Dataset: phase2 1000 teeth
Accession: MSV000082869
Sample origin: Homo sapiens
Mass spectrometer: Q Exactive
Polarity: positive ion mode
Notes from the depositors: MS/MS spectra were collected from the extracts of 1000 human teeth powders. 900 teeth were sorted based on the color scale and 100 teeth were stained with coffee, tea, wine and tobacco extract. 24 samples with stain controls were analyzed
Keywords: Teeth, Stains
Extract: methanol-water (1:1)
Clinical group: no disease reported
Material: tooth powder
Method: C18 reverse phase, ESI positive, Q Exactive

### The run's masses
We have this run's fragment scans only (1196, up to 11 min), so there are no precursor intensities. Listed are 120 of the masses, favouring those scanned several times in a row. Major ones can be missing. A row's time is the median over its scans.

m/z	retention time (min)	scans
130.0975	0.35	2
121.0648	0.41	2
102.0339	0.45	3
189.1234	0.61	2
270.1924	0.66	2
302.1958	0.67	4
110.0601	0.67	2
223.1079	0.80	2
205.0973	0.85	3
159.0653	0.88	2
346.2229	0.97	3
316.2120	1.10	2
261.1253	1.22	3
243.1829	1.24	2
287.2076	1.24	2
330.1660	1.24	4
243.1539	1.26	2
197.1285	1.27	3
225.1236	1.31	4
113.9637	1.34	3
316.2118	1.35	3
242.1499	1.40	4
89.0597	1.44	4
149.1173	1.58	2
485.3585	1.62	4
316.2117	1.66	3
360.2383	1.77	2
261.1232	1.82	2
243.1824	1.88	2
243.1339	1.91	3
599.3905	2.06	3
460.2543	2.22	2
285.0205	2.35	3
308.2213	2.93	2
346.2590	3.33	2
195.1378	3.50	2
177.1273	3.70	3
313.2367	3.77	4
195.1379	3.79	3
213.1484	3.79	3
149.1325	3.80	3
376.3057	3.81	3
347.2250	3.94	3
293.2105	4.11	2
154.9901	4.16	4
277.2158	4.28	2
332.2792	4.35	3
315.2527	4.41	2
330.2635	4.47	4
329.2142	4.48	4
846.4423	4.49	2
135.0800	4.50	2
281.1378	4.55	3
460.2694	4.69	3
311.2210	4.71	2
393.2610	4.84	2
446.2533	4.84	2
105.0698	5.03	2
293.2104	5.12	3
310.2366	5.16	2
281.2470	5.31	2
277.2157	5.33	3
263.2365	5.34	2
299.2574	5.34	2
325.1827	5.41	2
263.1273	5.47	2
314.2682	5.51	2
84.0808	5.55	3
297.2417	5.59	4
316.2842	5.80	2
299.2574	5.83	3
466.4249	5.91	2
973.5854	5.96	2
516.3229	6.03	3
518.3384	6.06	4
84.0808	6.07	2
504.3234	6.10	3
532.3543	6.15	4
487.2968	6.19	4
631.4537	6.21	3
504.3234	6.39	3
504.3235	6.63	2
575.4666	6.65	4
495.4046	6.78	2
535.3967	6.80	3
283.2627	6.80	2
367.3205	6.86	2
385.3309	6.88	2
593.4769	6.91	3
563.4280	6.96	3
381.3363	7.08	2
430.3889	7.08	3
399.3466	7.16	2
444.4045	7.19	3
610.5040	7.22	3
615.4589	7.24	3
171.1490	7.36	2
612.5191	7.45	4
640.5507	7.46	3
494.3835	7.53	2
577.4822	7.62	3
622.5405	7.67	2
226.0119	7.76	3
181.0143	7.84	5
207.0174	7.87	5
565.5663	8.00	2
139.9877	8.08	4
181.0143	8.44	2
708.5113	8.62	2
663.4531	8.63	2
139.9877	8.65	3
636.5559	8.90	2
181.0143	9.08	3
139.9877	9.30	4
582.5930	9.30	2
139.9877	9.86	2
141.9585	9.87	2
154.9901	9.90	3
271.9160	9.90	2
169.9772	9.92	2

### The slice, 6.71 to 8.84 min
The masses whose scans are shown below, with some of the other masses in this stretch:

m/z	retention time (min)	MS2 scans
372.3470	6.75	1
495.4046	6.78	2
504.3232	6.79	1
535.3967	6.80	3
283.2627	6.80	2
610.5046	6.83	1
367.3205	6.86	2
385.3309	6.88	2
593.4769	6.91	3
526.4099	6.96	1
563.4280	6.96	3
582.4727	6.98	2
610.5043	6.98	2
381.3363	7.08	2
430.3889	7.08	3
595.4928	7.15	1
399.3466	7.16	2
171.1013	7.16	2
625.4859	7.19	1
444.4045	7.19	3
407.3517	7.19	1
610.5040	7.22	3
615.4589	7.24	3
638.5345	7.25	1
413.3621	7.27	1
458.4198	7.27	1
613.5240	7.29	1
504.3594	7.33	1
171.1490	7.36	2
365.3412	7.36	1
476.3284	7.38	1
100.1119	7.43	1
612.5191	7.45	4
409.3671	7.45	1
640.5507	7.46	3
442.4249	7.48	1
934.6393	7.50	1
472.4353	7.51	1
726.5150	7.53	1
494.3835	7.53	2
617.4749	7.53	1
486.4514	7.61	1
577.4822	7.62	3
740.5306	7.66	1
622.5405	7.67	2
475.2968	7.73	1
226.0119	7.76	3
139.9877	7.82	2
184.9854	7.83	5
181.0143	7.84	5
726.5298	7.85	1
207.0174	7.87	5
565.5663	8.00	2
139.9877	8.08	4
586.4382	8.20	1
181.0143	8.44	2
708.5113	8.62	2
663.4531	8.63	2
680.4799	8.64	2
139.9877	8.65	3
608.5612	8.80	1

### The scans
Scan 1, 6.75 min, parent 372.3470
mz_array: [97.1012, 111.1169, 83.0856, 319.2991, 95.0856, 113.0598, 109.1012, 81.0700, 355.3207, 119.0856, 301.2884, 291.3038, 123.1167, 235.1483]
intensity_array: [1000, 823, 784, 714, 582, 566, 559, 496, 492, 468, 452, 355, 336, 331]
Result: The ion is C22H46NO3+. Estimated probability 1.00.
Peaks: 81.0700 = C6H9+ | 83.0856 = C6H11+ | 95.0856 = C7H11+ | 97.1012 = C7H13+ | 109.1012 = C8H13+ | 111.1169 = C8H15+ | 113.0598 = C6H9O2+ | 119.0856 = C9H11+ | 123.1167 = C9H15+ | 291.3038 = C21H39+ | 301.2884 = C22H37+ | 319.2991 = C22H39O+ (loss of 2 H2O + NH3) | 355.3207 = C22H43O3+ (loss of NH3)

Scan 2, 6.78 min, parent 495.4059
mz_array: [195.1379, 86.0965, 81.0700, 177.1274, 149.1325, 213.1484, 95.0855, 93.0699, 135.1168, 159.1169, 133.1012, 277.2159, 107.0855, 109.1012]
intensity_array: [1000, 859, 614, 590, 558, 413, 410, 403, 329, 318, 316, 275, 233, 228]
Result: By mass alone: 159.1169 C12H15+, 149.1325 C11H17+, 135.1168 C10H15+, 133.1012 C10H13+, 109.1012 C8H13+, 107.0855 C8H11+, 95.0855 C7H11+, 93.0699 C7H9+, 86.0965 C5H12N+, 81.0700 C6H9+. Often a marker: 86.0965 (leucine or isoleucine immonium); isomers are possible. No confident formula. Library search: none.

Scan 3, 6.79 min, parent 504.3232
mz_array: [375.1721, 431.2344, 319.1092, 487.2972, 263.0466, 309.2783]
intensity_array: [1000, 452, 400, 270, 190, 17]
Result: [M+NH4]+ of C29H43O4P; best candidate, uncertain: CC(C)(C)c1cc2c(c(C(C)(C)C)c1)OP(=O)(O)Oc1c(cc(C(C)(C)C)cc1C(C)(C)C)C2. Estimated probability 0.63.
Peaks: 263.0466 = C13H12O4P+ | 319.1092 = C17H20O4P+ (loss of C12H27N) | 375.1721 = C21H28O4P+ (loss of C8H19N) | 431.2344 = C25H36O4P+ (loss of C4H11N) | 487.2972 = C29H44O4P+ (loss of NH3)
Structure candidates for C29H43O4P [M+NH4]+, most likely first: 63% CC(C)(C)c1cc2c(c(C(C)(C)C)c1)OP(=O)(O)Oc1c(cc(C(C)(C)C)cc1C(C)(C)C)C2 | 37% none of these

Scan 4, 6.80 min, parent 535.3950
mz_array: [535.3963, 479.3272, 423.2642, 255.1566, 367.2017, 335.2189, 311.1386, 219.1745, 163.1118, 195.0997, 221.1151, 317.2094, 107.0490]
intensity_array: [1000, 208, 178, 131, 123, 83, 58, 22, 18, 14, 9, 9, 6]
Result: Best ion formula, uncertain: C30H56NaO6+. A better scan would help confirm this.

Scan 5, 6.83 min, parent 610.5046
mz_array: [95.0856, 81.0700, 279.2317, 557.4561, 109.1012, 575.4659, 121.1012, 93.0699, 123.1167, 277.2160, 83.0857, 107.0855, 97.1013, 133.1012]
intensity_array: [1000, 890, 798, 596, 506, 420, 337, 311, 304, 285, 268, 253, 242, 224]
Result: A weak lead: FA 36:4;O4, C36H64O6, [M+NH4]+. Estimated probability 0.50.
Peaks: 81.0700 = C6H9+ | 83.0857 = C6H11+ | 93.0699 = C7H9+ | 95.0856 = C7H11+ | 97.1013 = C7H13+ | 107.0855 = C8H11+ | 109.1012 = C8H13+ | 121.1012 = C9H13+ | 123.1167 = C9H15+ | 133.1012 = C10H13+ | 277.2160 = C18H29O2+ | 279.2317 = C18H31O2+ | 557.4561 = C36H61O4+ (loss of 2 H2O + NH3) | 575.4659 = C36H63O5+ (loss of H2O + NH3)

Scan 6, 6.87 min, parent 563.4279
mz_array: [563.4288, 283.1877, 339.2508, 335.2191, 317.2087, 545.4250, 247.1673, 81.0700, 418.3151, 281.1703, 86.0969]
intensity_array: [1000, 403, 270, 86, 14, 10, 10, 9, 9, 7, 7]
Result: Best ion formula, uncertain: C32H60NaO6+. Estimated probability 0.67.
Peaks: 283.1877 = C14H28NaO4+ | 335.2191 = C18H32NaO4+ | 339.2508 = C18H36NaO4+ | 563.4288 = C32H60NaO6+ precursor

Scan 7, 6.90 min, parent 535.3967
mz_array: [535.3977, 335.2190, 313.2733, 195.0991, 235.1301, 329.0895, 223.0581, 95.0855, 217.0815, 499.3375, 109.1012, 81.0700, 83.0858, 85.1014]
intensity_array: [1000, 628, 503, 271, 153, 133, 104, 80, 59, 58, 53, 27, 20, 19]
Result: Ion C30H56NaO6+, likely [M+Na]+ of C30H56O6; structure open. A better scan would help confirm this. Estimated probability 0.73.
Peaks: 81.0700 = C6H9+ | 95.0855 = C7H11+ | 109.1012 = C8H13+ | 195.0991 = C9H16NaO3+ | 223.0581 = C9H12NaO5+ | 235.1301 = C12H20NaO3+ | 313.2733 = C19H37O3+ | 335.2190 = C18H32NaO4+ | 535.3977 = C30H56NaO6+ precursor

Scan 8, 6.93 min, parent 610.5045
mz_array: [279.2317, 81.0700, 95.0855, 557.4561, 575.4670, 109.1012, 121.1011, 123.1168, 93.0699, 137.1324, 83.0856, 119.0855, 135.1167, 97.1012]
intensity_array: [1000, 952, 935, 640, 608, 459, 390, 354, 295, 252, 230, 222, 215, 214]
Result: A weak lead: FA 36:4;O4, C36H64O6, [M+NH4]+. Estimated probability 0.50.
Peaks: 81.0700 = C6H9+ | 83.0856 = C6H11+ | 93.0699 = C7H9+ | 95.0855 = C7H11+ | 97.1012 = C7H13+ | 109.1012 = C8H13+ | 119.0855 = C9H11+ | 121.1011 = C9H13+ | 123.1168 = C9H15+ | 135.1167 = C10H15+ | 137.1324 = C10H17+ | 279.2317 = C18H31O2+ | 557.4561 = C36H61O4+ (loss of 2 H2O + NH3) | 575.4670 = C36H63O5+ (loss of H2O + NH3)

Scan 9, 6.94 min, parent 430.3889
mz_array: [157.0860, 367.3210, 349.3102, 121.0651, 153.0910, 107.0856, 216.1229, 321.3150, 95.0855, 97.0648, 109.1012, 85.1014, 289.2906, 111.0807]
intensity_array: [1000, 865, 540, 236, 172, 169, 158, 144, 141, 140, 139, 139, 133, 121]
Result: Ion C25H52NO4+, likely [M+NH4]+ of C25H48O4; structure open. Estimated probability 0.87.
Peaks: 85.1014 = C6H13+ | 95.0855 = C7H11+ | 97.0648 = C6H9O+ | 107.0856 = C8H11+ | 109.1012 = C8H13+ | 111.0807 = C7H11O+ | 121.0651 = C8H9O+ | 153.0910 = C9H13O2+ | 157.0860 = C8H13O3+ | 321.3150 = C22H41O+ | 349.3102 = C23H41O2+ | 367.3210 = C23H43O3+

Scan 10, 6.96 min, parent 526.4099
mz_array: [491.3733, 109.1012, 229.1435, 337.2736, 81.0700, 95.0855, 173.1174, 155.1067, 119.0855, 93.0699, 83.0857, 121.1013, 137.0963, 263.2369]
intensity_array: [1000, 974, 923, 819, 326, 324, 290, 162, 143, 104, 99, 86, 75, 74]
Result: Ion C30H56NO6+, likely [M+NH4]+ of C30H52O6; structure open. Estimated probability 1.00. Class: Glycerolipids.
Peaks: 81.0700 = C6H9+ | 83.0857 = C6H11+ | 93.0699 = C7H9+ | 95.0855 = C7H11+ | 109.1012 = C8H13+ | 119.0855 = C9H11+ | 121.1013 = C9H13+ | 137.0963 = C9H13O+ | 155.1067 = C9H15O2+ | 173.1174 = C9H17O3+ | 229.1435 = C12H21O4+ | 263.2369 = C18H31O+ | 337.2736 = C21H37O3+ (loss of C9H19NO3) | 491.3733 = C30H51O5+ (loss of H2O + NH3)

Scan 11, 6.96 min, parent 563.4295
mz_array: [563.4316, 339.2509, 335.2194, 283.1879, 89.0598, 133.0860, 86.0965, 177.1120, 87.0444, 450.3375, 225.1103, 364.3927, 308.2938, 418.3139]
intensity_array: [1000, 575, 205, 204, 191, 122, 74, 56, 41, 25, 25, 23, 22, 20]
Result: By mass alone: 133.0860 C6H13O3+, 89.0598 C4H9O2+, 87.0444 C4H7O2+, 86.0965 C5H12N+. Often a marker: 133.0860 (polyethylene glycol unit), 89.0598 (polyethylene glycol unit); isomers are possible. No confident formula. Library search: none.

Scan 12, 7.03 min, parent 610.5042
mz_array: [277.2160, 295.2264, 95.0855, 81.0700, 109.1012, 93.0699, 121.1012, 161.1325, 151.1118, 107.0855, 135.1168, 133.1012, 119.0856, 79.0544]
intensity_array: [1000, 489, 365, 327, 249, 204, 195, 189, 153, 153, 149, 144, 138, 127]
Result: Ion C36H68NO6+, likely [M+NH4]+ of C36H64O6; structure open. Estimated probability 0.76.
Peaks: 79.0544 = C6H7+ | 81.0700 = C6H9+ | 93.0699 = C7H9+ | 95.0855 = C7H11+ | 107.0855 = C8H11+ | 109.1012 = C8H13+ | 119.0856 = C9H11+ | 121.1012 = C9H13+ | 133.1012 = C10H13+ | 135.1168 = C10H15+ | 151.1118 = C10H15O+ | 161.1325 = C12H17+ | 277.2160 = C18H29O2+ | 295.2264 = C18H31O3+

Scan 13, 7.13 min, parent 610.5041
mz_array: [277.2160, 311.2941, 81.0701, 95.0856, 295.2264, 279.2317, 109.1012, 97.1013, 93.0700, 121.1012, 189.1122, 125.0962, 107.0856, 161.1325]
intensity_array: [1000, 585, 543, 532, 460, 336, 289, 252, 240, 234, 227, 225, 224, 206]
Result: Ion C36H68NO6+, likely [M+NH4]+ of C36H64O6; structure open. Estimated probability 0.75.
Peaks: 81.0701 = C6H9+ | 93.0700 = C7H9+ | 95.0856 = C7H11+ | 97.1013 = C7H13+ | 107.0856 = C8H11+ | 109.1012 = C8H13+ | 121.1012 = C9H13+ | 125.0962 = C8H13O+ | 161.1325 = C12H17+ | 189.1122 = C9H17O4+ | 277.2160 = C18H29O2+ | 279.2317 = C18H31O2+ | 295.2264 = C18H31O3+ | 311.2941 = C20H39O2+

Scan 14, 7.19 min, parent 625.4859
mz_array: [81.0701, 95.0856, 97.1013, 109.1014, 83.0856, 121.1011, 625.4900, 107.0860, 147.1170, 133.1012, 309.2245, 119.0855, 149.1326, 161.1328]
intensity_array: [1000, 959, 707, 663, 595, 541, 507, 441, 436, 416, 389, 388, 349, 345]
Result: By mass alone: 161.1328 C12H17+, 149.1326 C11H17+, 147.1170 C11H15+, 133.1012 C10H13+, 121.1011 C9H13+, 119.0855 C9H11+, 109.1014 C8H13+, 107.0860 C8H11+, 97.1013 C7H13+, 95.0856 C7H11+, 83.0856 C6H11+, 81.0701 C6H9+. Formula candidates: C37H69O5S+ 0.12. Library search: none.

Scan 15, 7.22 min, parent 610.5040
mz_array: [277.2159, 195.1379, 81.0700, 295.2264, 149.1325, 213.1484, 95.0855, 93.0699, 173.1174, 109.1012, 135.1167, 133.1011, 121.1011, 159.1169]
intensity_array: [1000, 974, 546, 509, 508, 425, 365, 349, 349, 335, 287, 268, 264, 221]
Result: Ion C36H68NO6+, likely [M+NH4]+ of C36H64O6; structure open. Estimated probability 0.76.
Peaks: 81.0700 = C6H9+ | 93.0699 = C7H9+ | 95.0855 = C7H11+ | 109.1012 = C8H13+ | 121.1011 = C9H13+ | 133.1011 = C10H13+ | 135.1167 = C10H15+ | 149.1325 = C11H17+ | 159.1169 = C12H15+ | 173.1174 = C9H17O3+ | 195.1379 = C12H19O2+ | 213.1484 = C12H21O3+ | 277.2159 = C18H29O2+ | 295.2264 = C18H31O3+

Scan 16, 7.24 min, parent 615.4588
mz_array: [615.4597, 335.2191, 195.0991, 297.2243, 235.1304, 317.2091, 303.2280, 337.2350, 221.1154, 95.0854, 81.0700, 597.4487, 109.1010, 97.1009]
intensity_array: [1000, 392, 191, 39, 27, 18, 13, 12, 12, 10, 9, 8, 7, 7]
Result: Appears at about the same time as scan 13, and the two masses fit one molecule, C36H64O6, as [M+NH4]+ there and [M+Na]+ here. That would make the ion C36H64NaO6+.
Peaks: 195.0991 = C9H16NaO3+ | 235.1304 = C12H20NaO3+ | 317.2091 = C18H30NaO3+ | 335.2191 = C18H32NaO4+ | 615.4597 = C36H64NaO6+ precursor

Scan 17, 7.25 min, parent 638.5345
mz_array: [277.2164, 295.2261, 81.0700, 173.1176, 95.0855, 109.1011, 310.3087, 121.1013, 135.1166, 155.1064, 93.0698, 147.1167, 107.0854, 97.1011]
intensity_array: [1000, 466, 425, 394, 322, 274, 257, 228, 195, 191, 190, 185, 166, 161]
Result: Best ion formula, uncertain: C38H72NO6+. Estimated probability 0.69.
Peaks: 81.0700 = C6H9+ | 93.0698 = C7H9+ | 95.0855 = C7H11+ | 97.1011 = C7H13+ | 107.0854 = C8H11+ | 109.1011 = C8H13+ | 121.1013 = C9H13+ | 135.1166 = C10H15+ | 147.1167 = C11H15+ | 155.1064 = C9H15O2+ | 173.1176 = C9H17O3+ | 277.2164 = C18H29O2+ | 295.2261 = C18H31O3+

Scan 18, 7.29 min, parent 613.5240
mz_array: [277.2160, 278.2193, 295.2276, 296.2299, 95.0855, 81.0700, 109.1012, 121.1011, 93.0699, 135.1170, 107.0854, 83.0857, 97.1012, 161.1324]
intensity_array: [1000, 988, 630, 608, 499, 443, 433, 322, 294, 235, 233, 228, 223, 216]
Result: Ion C36H70NO6+, likely [M+NH4]+ of C36H66O6; structure open. The selected precursor is its M+1 isotope peak. Estimated probability 0.72.

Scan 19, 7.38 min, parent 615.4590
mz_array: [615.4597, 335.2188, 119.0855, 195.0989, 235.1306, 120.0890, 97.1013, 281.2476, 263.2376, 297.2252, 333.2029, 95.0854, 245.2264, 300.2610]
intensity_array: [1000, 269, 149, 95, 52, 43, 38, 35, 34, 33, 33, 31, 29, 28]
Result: This mass peaks at the same time as that of scan 13, and the two masses fit one molecule, C36H64O6, as [M+NH4]+ there and [M+Na]+ here. The ion is then C36H64NaO6+.
Peaks: 95.0854 = C7H11+ | 97.1013 = C7H13+ | 119.0855 = C9H11+ | 195.0989 = C9H16NaO3+ | 235.1306 = C12H20NaO3+ | 245.2264 = C18H29+ | 263.2376 = C18H31O+ | 281.2476 = C18H33O2+ | 333.2029 = C18H30NaO4+ | 335.2188 = C18H32NaO4+ | 615.4597 = C36H64NaO6+ precursor

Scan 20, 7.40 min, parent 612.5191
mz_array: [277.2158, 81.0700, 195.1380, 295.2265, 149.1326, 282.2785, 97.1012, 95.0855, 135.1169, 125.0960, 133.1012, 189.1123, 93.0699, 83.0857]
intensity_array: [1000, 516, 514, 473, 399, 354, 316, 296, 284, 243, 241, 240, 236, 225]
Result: Best ion formula, uncertain: C36H70NO6+. Estimated probability 0.65.
Peaks: 81.0700 = C6H9+ | 83.0857 = C6H11+ | 93.0699 = C7H9+ | 95.0855 = C7H11+ | 97.1012 = C7H13+ | 125.0960 = C8H13O+ | 133.1012 = C10H13+ | 135.1169 = C10H15+ | 149.1326 = C11H17+ | 189.1123 = C9H17O4+ | 195.1380 = C12H19O2+ | 277.2158 = C18H29O2+ | 282.2785 = C18H36NO+ | 295.2265 = C18H31O3+

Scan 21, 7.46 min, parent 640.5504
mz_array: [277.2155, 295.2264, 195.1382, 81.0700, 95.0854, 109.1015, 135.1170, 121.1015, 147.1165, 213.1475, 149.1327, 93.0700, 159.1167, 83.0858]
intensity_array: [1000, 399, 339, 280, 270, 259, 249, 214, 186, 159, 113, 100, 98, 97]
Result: Best ion formula, uncertain: C38H74NO6+. Estimated probability 0.50.
Peaks: 81.0700 = C6H9+ | 83.0858 = C6H11+ | 93.0700 = C7H9+ | 95.0854 = C7H11+ | 109.1015 = C8H13+ | 121.1015 = C9H13+ | 135.1170 = C10H15+ | 147.1165 = C11H15+ | 149.1327 = C11H17+ | 159.1167 = C12H15+ | 195.1382 = C12H19O2+ | 213.1475 = C12H21O3+ | 277.2155 = C18H29O2+ | 295.2264 = C18H31O3+

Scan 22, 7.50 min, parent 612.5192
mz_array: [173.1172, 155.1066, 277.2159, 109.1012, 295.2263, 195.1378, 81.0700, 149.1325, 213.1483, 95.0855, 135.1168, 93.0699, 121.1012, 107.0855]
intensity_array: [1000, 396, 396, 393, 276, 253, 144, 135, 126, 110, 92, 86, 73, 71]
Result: Best ion formula, uncertain: C36H70NO6+. Estimated probability 0.65.
Peaks: 81.0700 = C6H9+ | 93.0699 = C7H9+ | 95.0855 = C7H11+ | 107.0855 = C8H11+ | 109.1012 = C8H13+ | 121.1012 = C9H13+ | 135.1168 = C10H15+ | 149.1325 = C11H17+ | 155.1066 = C9H15O2+ | 173.1172 = C9H17O3+ | 195.1378 = C12H19O2+ | 213.1483 = C12H21O3+ | 277.2159 = C18H29O2+ | 295.2263 = C18H31O3+

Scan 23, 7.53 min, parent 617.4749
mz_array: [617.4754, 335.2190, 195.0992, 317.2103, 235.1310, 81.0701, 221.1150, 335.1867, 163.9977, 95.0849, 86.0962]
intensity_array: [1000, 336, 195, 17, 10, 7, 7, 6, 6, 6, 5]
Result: Ion C36H66NaO6+, likely [M+Na]+ of C36H66O6; structure open. A better scan would help confirm this. Estimated probability 0.77.
Peaks: 195.0992 = C9H16NaO3+ | 335.2190 = C18H32NaO4+ | 617.4754 = C36H66NaO6+ precursor

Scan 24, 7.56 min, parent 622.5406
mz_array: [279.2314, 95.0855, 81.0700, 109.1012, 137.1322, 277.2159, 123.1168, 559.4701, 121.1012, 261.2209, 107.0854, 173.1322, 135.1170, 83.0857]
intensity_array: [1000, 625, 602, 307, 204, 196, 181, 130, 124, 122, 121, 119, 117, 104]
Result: Best ion formula, uncertain: C38H72NO5+.
Peaks: 81.0700 = C6H9+ | 83.0857 = C6H11+ | 95.0855 = C7H11+ | 107.0854 = C8H11+ | 109.1012 = C8H13+ | 121.1012 = C9H13+ | 123.1168 = C9H15+ | 135.1170 = C10H15+ | 137.1322 = C10H17+ | 173.1322 = C13H17+ | 261.2209 = C18H29O+ | 277.2159 = C18H29O2+ | 279.2314 = C18H31O2+ | 559.4701 = C36H63O4+

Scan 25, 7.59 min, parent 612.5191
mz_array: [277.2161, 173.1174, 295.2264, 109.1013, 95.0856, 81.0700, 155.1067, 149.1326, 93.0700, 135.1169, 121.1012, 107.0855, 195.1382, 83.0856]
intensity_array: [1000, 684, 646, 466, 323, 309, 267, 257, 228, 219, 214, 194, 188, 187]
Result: Best ion formula, uncertain: C36H70NO6+. Estimated probability 0.65.
Peaks: 81.0700 = C6H9+ | 83.0856 = C6H11+ | 93.0700 = C7H9+ | 95.0856 = C7H11+ | 107.0855 = C8H11+ | 109.1013 = C8H13+ | 121.1012 = C9H13+ | 135.1169 = C10H15+ | 149.1326 = C11H17+ | 155.1067 = C9H15O2+ | 173.1174 = C9H17O3+ | 195.1382 = C12H19O2+ | 277.2161 = C18H29O2+ | 295.2264 = C18H31O3+

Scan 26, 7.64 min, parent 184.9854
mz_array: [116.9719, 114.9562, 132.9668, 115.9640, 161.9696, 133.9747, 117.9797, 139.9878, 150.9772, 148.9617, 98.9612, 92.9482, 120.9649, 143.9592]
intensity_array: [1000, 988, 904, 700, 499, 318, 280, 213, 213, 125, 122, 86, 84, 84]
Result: Reads as inorganic or metal-containing ion. Estimated probability 0.80.

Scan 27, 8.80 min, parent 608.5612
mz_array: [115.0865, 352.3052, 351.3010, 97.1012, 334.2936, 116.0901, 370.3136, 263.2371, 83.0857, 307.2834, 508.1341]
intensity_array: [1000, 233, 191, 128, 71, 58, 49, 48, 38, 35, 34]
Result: By mass alone: 115.0865 C5H11N2O+, 97.1012 C7H13+. No confident formula. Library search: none.

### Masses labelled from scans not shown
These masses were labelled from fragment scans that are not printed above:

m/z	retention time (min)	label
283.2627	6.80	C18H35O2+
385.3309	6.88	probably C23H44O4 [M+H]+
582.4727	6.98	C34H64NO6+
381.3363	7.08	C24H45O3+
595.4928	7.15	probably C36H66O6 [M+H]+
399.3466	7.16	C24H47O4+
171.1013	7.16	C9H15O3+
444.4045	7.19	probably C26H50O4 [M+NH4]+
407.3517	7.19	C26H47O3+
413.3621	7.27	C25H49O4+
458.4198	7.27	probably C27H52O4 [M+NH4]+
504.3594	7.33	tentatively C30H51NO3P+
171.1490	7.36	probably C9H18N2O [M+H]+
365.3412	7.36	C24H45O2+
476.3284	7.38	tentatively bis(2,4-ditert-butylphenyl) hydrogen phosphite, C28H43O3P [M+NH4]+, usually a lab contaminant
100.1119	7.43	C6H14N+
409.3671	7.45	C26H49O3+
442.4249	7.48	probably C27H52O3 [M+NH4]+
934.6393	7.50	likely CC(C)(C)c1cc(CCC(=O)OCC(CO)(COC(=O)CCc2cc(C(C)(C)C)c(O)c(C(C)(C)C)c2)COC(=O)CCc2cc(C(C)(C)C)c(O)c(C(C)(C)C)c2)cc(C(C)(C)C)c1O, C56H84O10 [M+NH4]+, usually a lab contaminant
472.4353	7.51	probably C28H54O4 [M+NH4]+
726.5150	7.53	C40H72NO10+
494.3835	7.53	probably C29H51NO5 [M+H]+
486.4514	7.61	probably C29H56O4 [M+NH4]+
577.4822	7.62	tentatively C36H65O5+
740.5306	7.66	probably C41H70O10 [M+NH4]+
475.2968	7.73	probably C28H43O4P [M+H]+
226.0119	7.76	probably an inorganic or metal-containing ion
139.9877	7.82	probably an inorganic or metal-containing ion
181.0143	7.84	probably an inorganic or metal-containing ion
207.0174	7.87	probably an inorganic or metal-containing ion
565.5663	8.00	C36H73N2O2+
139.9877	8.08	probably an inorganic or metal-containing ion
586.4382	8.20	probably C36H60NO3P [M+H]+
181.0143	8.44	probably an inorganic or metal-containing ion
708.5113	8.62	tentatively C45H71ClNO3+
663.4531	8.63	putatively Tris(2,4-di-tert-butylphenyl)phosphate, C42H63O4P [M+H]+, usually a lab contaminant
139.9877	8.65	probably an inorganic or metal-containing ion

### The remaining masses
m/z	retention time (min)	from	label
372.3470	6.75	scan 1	C22H46NO3+
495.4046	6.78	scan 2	unlabelled
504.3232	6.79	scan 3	tentatively CC(C)(C)c1cc2c(c(C(C)(C)C)c1)OP(=O)(O)Oc1c(cc(C(C)(C)C)cc1C(C)(C)C)C2, C29H43O4P [M+NH4]+, usually a lab contaminant
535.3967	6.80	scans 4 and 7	probably C30H56O6 [M+Na]+
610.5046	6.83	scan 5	tentatively FA 36:4;O4, C36H64O6 [M+NH4]+
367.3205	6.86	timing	probably [M+H-H2O]+ of the molecule that gives 385.3309 (C23H44O4)
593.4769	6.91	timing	probably [M+H]+ of the molecule that gives 610.5043 (tentatively FA 36:4;O4)
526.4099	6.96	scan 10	probably C30H52O6 [M+NH4]+
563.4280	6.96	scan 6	tentatively C32H60NaO6+
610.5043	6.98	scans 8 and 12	tentatively FA 36:4;O4, C36H64O6 [M+NH4]+
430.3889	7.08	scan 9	probably C25H48O4 [M+NH4]+
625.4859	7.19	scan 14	unlabelled
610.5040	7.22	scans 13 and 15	probably C36H64O6 [M+NH4]+
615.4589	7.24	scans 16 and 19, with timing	probably [M+Na]+ of the molecule that gives 610.5040 (C36H64O6)
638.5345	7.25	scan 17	tentatively C38H72NO6+
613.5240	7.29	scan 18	perhaps an isotope peak of C36H70NO6+
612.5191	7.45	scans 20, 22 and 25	tentatively C36H70NO6+
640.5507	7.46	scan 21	tentatively C38H74NO6+
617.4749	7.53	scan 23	probably C36H66O6 [M+Na]+
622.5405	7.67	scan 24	tentatively C38H72NO5+
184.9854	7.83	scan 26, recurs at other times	probably an inorganic or metal-containing ion (perhaps background, or a peak's tail)
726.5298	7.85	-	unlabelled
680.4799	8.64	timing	probably [M+NH4]+ of the molecule that gives 663.4531 (putatively Tris(2,4-di-tert-butylphenyl)phosphate), usually a lab contaminant
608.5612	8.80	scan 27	unlabelled

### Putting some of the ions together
- At 6.88 min, 2 masses probably come from one molecule, C23H44O4: 385.3309 [M+H]+ and 367.3205 [M+H-H2O]+.
- At 6.98 min, 2 masses probably come from one molecule, tentatively FA 36:4;O4 (C36H64O6): 610.5043 [M+NH4]+ and 593.4769 [M+H]+.
- At 7.22 min, 2 masses probably come from one molecule, C36H64O6: 610.5040 [M+NH4]+ and 615.4589 [M+Na]+.
- At 8.63 min, 2 masses probably come from one molecule, putatively Tris(2,4-di-tert-butylphenyl)phosphate (C42H63O4P), usually a lab contaminant: 663.4531 [M+H]+ and 680.4799 [M+NH4]+.